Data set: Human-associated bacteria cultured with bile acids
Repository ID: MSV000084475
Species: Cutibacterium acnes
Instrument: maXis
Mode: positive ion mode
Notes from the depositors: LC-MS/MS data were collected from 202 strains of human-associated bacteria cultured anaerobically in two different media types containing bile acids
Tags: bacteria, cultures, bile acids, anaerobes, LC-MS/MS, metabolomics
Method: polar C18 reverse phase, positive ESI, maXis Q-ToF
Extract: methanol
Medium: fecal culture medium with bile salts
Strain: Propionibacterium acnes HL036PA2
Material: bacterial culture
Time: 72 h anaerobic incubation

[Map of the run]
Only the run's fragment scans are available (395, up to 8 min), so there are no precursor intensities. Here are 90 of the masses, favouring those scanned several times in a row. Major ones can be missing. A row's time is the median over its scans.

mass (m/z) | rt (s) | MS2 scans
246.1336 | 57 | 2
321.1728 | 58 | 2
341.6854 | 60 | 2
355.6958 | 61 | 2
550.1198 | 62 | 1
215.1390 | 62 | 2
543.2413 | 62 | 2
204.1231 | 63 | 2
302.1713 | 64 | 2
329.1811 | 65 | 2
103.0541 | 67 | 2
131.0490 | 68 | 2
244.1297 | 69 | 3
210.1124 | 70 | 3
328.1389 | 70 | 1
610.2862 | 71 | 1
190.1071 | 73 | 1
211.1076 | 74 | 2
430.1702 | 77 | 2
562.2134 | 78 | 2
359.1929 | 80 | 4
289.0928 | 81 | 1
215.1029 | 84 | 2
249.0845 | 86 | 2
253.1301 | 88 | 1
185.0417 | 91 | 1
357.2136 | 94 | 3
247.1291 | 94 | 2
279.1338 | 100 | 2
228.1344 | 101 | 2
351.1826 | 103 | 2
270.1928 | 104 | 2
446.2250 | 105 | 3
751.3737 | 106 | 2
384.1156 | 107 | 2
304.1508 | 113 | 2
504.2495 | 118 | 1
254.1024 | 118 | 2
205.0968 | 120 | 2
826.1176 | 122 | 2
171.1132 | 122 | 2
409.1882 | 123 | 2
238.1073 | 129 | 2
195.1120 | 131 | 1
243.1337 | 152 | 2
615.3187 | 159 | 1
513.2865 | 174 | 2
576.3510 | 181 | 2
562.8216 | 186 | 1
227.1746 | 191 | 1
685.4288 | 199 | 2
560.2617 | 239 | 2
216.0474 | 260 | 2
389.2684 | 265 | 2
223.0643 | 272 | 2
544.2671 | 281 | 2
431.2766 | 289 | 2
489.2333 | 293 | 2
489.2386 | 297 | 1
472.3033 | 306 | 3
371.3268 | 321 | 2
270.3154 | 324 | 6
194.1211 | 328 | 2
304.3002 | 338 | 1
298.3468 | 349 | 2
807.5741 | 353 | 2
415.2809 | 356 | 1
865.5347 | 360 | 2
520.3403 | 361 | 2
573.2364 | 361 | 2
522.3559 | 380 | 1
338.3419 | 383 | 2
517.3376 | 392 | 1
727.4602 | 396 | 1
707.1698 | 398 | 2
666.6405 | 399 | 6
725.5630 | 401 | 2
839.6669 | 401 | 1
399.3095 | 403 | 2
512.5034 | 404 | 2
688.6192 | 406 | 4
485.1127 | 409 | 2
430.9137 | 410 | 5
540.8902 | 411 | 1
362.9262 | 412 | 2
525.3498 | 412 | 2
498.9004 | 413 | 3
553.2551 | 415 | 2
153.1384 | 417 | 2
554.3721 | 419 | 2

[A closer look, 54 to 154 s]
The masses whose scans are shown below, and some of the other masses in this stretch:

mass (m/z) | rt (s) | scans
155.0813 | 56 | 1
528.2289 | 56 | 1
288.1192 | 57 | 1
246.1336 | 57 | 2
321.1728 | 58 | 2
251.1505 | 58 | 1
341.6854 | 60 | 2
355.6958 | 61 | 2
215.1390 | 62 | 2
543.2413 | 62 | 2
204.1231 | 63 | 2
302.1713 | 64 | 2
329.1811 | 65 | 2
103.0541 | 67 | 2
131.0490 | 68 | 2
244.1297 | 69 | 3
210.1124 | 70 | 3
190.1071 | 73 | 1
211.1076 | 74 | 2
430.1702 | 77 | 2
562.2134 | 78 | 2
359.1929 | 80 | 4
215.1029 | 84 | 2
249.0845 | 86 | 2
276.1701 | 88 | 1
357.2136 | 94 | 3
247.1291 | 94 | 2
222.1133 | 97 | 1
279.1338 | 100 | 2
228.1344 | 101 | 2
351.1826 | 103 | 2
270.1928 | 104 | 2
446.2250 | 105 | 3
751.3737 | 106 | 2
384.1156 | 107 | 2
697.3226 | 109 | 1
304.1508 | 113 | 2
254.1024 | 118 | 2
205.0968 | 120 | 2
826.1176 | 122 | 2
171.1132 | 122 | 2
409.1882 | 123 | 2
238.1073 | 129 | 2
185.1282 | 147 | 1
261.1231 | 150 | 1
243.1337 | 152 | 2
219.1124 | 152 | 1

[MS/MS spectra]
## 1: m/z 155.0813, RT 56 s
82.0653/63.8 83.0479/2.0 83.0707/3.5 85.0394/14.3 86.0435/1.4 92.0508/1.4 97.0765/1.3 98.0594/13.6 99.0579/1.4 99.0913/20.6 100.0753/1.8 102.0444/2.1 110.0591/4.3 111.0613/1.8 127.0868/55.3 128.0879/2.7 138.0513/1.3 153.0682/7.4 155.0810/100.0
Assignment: Ion formula C7H11N2O2+; adduct and structure open.
Peaks: 82.0653: C5H8N+ (loss of C2H3NO2); 85.0394: C3H5N2O+ (loss of C4H6O); 98.0594: C5H8NO+ (loss of C2H3NO); 99.0913: C5H11N2+ (loss of C2O2); 110.0591: C6H8NO+ (loss of CH3NO); 127.0868: C6H11N2O+ (loss of CO); 155.0810: precursor

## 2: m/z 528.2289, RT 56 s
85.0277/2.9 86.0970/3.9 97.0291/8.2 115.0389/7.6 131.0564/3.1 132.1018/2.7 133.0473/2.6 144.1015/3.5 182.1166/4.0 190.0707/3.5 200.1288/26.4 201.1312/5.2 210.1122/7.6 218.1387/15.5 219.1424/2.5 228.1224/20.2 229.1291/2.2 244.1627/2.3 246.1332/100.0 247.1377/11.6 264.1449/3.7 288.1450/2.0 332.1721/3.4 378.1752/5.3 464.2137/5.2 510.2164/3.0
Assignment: Ion formula C21H38NO14+; adduct and structure open.
Peaks: 97.0291: C5H5O2+; 115.0389: C5H7O3+; 182.1166: C10H16NO2+; 200.1288: C10H18NO3+; 210.1122: C11H16NO3+; 218.1387: C10H20NO4+; 228.1224: C11H18NO4+; 246.1332: C11H20NO5+; 378.1752: C16H28NO9+; 464.2137: C20H34NO11+ (loss of CH2O2 + H2O)

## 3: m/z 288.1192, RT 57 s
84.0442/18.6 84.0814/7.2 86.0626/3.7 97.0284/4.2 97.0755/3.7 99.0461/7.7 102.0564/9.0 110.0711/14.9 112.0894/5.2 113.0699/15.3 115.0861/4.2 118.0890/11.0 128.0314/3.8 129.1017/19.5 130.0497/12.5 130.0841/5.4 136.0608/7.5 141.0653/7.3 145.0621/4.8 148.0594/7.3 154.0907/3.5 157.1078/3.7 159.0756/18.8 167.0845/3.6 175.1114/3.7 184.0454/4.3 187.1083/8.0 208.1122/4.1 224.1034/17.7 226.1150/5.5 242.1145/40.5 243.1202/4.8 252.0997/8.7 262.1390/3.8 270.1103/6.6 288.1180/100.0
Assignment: Best ion formula, uncertain: C11H18N3O6+.
Peaks: 84.0442: C4H6NO+; 84.0814: C5H10N+; 97.0284: C5H5O2+; 97.0755: C5H9N2+; 110.0711: C5H8N3+; 113.0699: C5H9N2O+; 115.0861: C5H11N2O+; 129.1017: C6H13N2O+; 130.0497: C5H8NO3+; 136.0608: C4H10NO4+; 141.0653: C6H9N2O2+; 148.0594: C5H10NO4+; 159.0756: C6H11N2O3+; 187.1083: C8H15N2O3+; 224.1034: C10H14N3O3+ (loss of CH2O2 + H2O); 242.1145: C10H16N3O4+ (loss of CH2O2); 288.1180: precursor

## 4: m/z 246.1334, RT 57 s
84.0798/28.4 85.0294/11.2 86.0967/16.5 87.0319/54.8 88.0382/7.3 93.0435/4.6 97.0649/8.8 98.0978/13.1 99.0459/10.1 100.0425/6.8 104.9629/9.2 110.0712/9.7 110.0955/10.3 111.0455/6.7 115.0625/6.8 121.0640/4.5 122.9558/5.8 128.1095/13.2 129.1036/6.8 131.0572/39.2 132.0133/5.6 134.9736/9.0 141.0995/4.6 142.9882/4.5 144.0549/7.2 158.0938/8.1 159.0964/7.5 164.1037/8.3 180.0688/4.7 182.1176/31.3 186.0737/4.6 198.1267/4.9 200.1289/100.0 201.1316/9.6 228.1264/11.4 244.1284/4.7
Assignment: Ion formula C11H20NO5+; adduct and structure open.
Peaks: 84.0798: C5H10N+; 86.0967: C5H12N+; 97.0649: C6H9O+; 110.0955: C7H12N+; 121.0640: C8H9O+; 182.1176: C10H16NO2+ (loss of CH2O2 + H2O); 200.1289: C10H18NO3+ (loss of CH2O2)

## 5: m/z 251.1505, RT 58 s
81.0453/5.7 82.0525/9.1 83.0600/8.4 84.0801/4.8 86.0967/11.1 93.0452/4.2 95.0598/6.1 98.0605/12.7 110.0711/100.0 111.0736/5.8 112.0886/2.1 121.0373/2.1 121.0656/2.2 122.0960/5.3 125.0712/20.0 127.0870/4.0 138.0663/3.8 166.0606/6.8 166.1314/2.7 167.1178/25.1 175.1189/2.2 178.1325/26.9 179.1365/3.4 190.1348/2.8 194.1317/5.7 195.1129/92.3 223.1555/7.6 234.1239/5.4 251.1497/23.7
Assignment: Ion formula C12H19N4O2+; adduct and structure open.
Peaks: 81.0453: C4H5N2+; 83.0600: C4H7N2+; 84.0801: C5H10N+; 86.0967: C5H12N+; 93.0452: C5H5N2+; 95.0598: C5H7N2+; 98.0605: C5H8NO+; 110.0711: C5H8N3+; 122.0960: C8H12N+; 125.0712: C6H9N2O+; 127.0870: C6H11N2O+; 166.0606: C7H8N3O2+ (loss of C5H11N); 167.1178: C9H15N2O+ (loss of C3H4N2O); 178.1325: C10H16N3+ (loss of C2H3NO2); 195.1129: C10H15N2O2+ (loss of C2H4N2); 223.1555: C11H19N4O+ (loss of CO); 234.1239: C12H16N3O2+ (loss of NH3); 251.1497: precursor

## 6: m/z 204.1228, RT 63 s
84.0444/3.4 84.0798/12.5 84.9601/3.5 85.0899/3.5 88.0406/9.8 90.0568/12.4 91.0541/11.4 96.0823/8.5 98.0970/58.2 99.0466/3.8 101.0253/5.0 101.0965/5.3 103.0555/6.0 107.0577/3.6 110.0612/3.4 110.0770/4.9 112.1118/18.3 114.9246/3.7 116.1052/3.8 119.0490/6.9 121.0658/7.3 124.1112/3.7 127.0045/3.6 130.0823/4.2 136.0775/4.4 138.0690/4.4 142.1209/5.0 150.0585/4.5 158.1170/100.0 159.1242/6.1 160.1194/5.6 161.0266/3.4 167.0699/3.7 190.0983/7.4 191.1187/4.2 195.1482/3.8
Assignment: Ion formula C9H18NO4+; adduct and structure open.
Peaks: 84.0798: C5H10N+; 91.0541: C7H7+; 98.0970: C6H12N+; 101.0965: C6H13O+; 112.1118: C7H14N+ (loss of C2H4O4); 119.0490: C8H7O+; 158.1170: C8H16NO2+ (loss of CH2O2)

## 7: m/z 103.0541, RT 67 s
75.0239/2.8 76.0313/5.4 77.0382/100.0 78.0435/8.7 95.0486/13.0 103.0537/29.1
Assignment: Ion formula C8H7+; adduct and structure open.
Peaks: 77.0382: C6H5+ (loss of C2H2); 103.0537: precursor

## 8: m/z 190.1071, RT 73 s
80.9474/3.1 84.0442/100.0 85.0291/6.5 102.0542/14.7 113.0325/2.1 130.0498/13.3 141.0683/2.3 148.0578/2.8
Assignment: Ion formula C8H16NO4+; adduct and structure open.
Peaks: 84.0442: C4H6NO+; 85.0291: C4H5O2+; 102.0542: C4H8NO2+ (loss of C4H8O2); 130.0498: C5H8NO3+ (loss of C3H8O)

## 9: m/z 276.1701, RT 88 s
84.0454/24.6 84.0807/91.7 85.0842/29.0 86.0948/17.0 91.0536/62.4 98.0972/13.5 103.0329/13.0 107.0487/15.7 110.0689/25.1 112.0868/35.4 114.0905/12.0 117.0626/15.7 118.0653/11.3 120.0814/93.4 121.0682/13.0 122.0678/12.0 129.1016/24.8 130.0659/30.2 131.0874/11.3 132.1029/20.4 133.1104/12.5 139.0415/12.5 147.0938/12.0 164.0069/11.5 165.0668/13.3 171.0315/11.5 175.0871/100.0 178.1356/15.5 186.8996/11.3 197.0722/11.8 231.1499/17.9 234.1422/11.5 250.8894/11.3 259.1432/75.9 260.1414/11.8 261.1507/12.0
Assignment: C15H22N3O2+; most likely C15H21N3O2 as [M+H]+. No structure assigned.
Peaks: 84.0807: C5H10N+; 91.0536: C7H7+; 98.0972: C6H12N+; 107.0487: C7H7O+; 112.0868: C5H10N3+; 114.0905: C6H12NO+; 118.0653: C8H8N+; 120.0814: C8H10N+; 129.1016: C6H13N2O+; 130.0659: C9H8N+; 175.0871: C10H11N2O+; 178.1356: C12H18O+•; 231.1499: C14H19N2O+ (loss of CH3NO); 259.1432: C15H19N2O2+ (loss of NH3)

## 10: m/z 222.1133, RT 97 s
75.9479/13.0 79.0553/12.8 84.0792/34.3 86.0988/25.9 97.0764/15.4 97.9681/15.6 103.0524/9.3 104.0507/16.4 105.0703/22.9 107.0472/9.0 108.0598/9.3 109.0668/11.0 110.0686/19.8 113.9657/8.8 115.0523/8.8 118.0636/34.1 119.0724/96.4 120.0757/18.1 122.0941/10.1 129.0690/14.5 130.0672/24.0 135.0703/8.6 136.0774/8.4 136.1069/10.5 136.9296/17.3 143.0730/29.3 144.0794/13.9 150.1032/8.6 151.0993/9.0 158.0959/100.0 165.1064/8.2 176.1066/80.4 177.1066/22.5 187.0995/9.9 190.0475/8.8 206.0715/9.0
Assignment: C12H16NO3+; most likely C12H15NO3 as [M+H]+. No structure assigned.
Peaks: 105.0703: C8H9+; 119.0724: C8H9N+•; 129.0690: C10H9+ (loss of C2H7NO3); 143.0730: C10H9N+•; 158.0959: C11H12N+ (loss of CH2O2 + H2O); 176.1066: C11H14NO+ (loss of CH2O2)

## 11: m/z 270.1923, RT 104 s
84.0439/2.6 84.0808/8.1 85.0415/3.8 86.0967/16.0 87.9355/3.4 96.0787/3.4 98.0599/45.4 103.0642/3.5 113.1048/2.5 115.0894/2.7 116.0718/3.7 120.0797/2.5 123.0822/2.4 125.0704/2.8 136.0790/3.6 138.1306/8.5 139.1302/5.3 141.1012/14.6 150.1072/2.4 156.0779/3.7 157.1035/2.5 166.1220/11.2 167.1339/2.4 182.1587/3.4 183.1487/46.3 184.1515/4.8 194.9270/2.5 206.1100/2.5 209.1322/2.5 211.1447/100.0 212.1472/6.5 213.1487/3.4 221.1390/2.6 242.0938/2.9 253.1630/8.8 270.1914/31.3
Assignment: C12H24N5O2+; most likely C12H23N5O2 as [M+H]+. No structure assigned.
Peaks: 84.0808: C5H10N+; 86.0967: C5H12N+; 98.0599: C5H8NO+; 141.1012: C7H13N2O+; 166.1220: C10H16NO+; 183.1487: C10H19N2O+ (loss of C2H5N3O); 211.1447: C11H19N2O2+ (loss of CH5N3); 270.1914: precursor
Possible structures for C12H23N5O2 [M+H]+ (probability): 0.44 cyclo(L-Leu-Arg), CC(C)CC1NC(=O)C(CCCNC(=N)N)NC1=O; 0.07 CCC(C)C1NC(=O)C(CCCNC(=N)N)NC1=O (in silico); 0.49 other

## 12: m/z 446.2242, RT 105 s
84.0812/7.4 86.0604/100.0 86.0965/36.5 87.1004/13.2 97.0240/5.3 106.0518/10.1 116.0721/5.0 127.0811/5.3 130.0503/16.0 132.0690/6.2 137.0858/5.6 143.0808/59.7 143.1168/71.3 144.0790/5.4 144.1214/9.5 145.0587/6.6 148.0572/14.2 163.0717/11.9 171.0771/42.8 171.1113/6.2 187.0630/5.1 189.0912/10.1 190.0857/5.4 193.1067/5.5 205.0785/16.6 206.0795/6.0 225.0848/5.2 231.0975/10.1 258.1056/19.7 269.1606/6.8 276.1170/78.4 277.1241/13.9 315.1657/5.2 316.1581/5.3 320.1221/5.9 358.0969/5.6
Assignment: C18H32N5O8+; most likely C18H31N5O8 as [M+H]+. No structure assigned.
Peaks: 84.0812: C5H10N+; 86.0604: C4H8NO+; 86.0965: C5H12N+; 106.0518: C6H6N2+•; 130.0503: C5H8NO3+; 143.0808: C6H11N2O2+; 143.1168: C7H15N2O+; 163.0717: C5H11N2O4+; 171.0771: C7H11N2O3+; 189.0912: C12H13O2+; 190.0857: C11H12NO2+; 193.1067: C8H17O5+; 231.0975: C9H15N2O5+; 276.1170: C10H18N3O6+; 315.1657: C13H23N4O5+; 320.1221: C15H18N3O5+
Possible structures for C18H31N5O8 [M+H]+ (probability): 0.07 CC(C)CC(NC(=O)CN)C(=O)N1CC(O)CC1C(=O)NCC(=O)NC(CO)C(=O)O (in silico); 0.04 CCC(C)C(NC(=O)CN)C(=O)N1CC(O)CC1C(=O)NCC(=O)NC(CO)C(=O)O (in silico); 0.89 other

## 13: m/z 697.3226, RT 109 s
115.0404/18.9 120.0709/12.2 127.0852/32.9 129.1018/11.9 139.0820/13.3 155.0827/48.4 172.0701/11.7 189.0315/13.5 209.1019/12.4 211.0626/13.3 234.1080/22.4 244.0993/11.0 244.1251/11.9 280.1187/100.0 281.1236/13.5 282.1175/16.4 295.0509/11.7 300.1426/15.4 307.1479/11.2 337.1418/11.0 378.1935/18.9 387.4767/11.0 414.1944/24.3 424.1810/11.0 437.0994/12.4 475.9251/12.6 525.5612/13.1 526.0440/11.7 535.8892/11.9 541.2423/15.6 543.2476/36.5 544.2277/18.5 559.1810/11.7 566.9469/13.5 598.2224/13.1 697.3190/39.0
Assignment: Best formula C37H41FN8O5 as [M+H]+; not identified further.
Peaks: 129.1018: C6H13N2O+; 155.0827: C4H12FN2O3+; 211.0626: C8H8FN4O2+; 244.0993: C12H11FN5+; 244.1251: C14H15FN3+; 541.2423: C31H33N4O5+; 559.1810: C27H24FN8O5+; 697.3190: precursor

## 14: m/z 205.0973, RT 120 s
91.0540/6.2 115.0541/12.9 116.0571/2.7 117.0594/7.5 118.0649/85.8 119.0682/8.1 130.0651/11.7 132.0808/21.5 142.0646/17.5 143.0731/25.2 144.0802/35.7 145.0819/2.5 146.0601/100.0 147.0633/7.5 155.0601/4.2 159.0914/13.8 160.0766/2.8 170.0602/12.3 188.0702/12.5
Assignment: C11H12N2O2, seen as [M+H]+. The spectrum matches Tryptophan, c12ccccc1c(CC(N)C(=O)O)c[nH]2 (MSI level 2). Isomers are not excluded.
Peaks: 91.0540: C7H7+; 115.0541: C9H7+ (loss of C2H6N2O2); 118.0649: C8H8N+ from *c1c[nH]c2ccccc12; 130.0651: C9H8N+ indolylmethyl (quinolinium); 132.0808: C9H10N+ from *Cc1c[nH]c2ccccc12; 142.0646: C10H8N+ (loss of CH5NO2); 143.0731: C10H9N+•; 144.0802: C10H10N+ (loss of CH3NO2); 146.0601: C9H8NO+ (loss of C2H5NO); 159.0914: C10H11N2+ tryptophan immonium; 170.0602: C11H8NO+ (loss of H2O + NH3); 188.0702: C11H10NO2+ (loss of NH3)

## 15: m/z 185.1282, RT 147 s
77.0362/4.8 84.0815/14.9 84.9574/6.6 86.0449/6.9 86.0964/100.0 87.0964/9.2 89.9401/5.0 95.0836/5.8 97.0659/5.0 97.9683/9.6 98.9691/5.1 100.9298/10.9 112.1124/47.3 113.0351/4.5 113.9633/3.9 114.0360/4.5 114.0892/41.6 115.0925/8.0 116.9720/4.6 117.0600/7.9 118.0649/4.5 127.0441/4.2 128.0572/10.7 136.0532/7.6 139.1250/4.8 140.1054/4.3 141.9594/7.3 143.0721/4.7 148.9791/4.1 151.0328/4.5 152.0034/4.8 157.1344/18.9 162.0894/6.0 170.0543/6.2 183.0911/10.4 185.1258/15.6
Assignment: Ion formula C9H17N2O2+; adduct and structure open. Likely class: Carboxylic acids and derivatives.
Peaks: 84.0815: C5H10N+; 86.0964: C5H12N+ (loss of C4H5NO2); 112.1124: C7H14N+ (loss of C2H3NO2); 113.0351: C4H5N2O2+ (loss of C5H12); 118.0649: C8H8N+
Possible structures (probability): 0.15 Ala-Ile, CCC(C)C(NC(=O)C(C)N)C(=O)O as [M+H-H2O]+; 0.05 3-methyl-6-(2-methylpropyl)piperazine-2,5-dione, CC(C)CC1NC(=O)C(C)NC1=O as [M+H]+; 0.80 other

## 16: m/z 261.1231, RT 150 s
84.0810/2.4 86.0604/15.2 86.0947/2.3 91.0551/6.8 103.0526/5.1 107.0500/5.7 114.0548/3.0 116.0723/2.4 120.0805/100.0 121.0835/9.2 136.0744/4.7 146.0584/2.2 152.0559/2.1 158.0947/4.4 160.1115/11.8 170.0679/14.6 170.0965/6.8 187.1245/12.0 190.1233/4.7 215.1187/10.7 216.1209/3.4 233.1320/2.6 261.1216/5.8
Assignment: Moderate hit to cyclo(-L-Phe-D-6-Hyp), O=C1C(Cc2ccccc2)NC(=O)C2(O)CCCN12; C14H16N2O3 as [M+H]+. The formula is firmer than the structure. Ambiguous: cyclo(Phe-4-Hyp) (O=C1NC(Cc2ccccc2)C(=O)N2CC(O)CC12) fits too.
Peaks: 86.0604: C4H8NO+; 114.0548: C5H8NO2+; 120.0805: C8H10N+; 160.1115: C11H14N+; 170.0965: C12H12N+ (loss of C2H5NO3); 215.1187: C13H15N2O+ (loss of CH2O2); 261.1216: precursor

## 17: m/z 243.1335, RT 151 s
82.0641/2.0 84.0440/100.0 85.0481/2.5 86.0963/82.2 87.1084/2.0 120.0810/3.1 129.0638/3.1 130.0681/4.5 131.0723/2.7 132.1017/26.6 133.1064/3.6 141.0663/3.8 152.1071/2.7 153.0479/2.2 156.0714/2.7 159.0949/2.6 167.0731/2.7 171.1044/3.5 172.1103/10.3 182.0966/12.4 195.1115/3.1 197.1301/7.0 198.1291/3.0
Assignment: Ion formula C11H19N2O4+; adduct and structure open.
Peaks: 84.0440: C4H6NO+; 86.0963: C5H12N+; 132.1017: C6H14NO2+

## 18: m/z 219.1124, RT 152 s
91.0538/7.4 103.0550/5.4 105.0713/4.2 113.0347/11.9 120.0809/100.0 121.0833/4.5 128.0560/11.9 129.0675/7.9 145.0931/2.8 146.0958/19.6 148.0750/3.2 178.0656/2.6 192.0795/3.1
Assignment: C12H15N2O2+; most likely C12H14N2O2 as [M+H]+. No structure assigned.
Peaks: 91.0538: C7H7+; 103.0550: C8H7+; 113.0347: C4H5N2O2+; 120.0809: C8H10N+ (loss of C4H5NO2); 146.0958: C10H12N+ (loss of C2H3NO2)
Possible structures for C12H14N2O2 [M+H]+ (probability): 0.45 Cyclo(L-Phe-Ala), CC1NC(=O)C(Cc2ccccc2)NC1=O; 0.55 other

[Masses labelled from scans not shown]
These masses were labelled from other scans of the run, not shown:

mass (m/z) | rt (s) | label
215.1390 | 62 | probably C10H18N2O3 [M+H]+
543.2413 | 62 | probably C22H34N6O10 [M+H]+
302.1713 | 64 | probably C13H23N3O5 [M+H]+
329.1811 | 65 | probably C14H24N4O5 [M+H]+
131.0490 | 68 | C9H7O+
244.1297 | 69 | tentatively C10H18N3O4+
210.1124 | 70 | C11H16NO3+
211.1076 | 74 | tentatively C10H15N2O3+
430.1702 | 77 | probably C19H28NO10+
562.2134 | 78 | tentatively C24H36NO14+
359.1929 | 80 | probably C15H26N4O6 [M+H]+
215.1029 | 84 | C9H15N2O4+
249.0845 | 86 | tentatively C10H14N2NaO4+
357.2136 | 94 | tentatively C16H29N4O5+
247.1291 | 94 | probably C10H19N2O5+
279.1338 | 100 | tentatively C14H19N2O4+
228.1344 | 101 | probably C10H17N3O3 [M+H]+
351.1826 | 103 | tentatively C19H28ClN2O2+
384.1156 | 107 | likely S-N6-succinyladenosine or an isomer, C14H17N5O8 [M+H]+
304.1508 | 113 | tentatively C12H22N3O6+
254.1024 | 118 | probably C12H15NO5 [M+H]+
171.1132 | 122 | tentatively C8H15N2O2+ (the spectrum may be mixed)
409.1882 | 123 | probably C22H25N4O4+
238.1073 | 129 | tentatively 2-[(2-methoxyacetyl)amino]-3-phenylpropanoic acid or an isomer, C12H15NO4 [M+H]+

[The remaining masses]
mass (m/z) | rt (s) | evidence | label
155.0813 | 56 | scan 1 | C7H11N2O2+
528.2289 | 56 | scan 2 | C21H38NO14+
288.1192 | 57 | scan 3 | tentatively C11H18N3O6+
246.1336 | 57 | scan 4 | C11H20NO5+
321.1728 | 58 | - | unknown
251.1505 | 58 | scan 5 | C12H19N4O2+
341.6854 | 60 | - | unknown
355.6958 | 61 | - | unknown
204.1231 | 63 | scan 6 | C9H18NO4+
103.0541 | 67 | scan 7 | C8H7+
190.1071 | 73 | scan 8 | C8H16NO4+
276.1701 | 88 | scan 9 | probably C15H21N3O2 [M+H]+
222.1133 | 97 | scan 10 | probably C12H15NO3 [M+H]+
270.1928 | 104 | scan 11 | probably C12H23N5O2 [M+H]+
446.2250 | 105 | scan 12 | probably C18H31N5O8 [M+H]+
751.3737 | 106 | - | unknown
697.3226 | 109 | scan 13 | probably C37H41FN8O5 [M+H]+
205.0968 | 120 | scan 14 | putatively Tryptophan, C11H12N2O2 [M+H]+
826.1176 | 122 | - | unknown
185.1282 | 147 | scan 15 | C9H17N2O2+
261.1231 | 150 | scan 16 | tentatively cyclo(-L-Phe-D-6-Hyp) or an isomer, C14H16N2O3 [M+H]+
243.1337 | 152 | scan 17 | C11H19N2O4+
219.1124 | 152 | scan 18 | probably C12H14N2O2 [M+H]+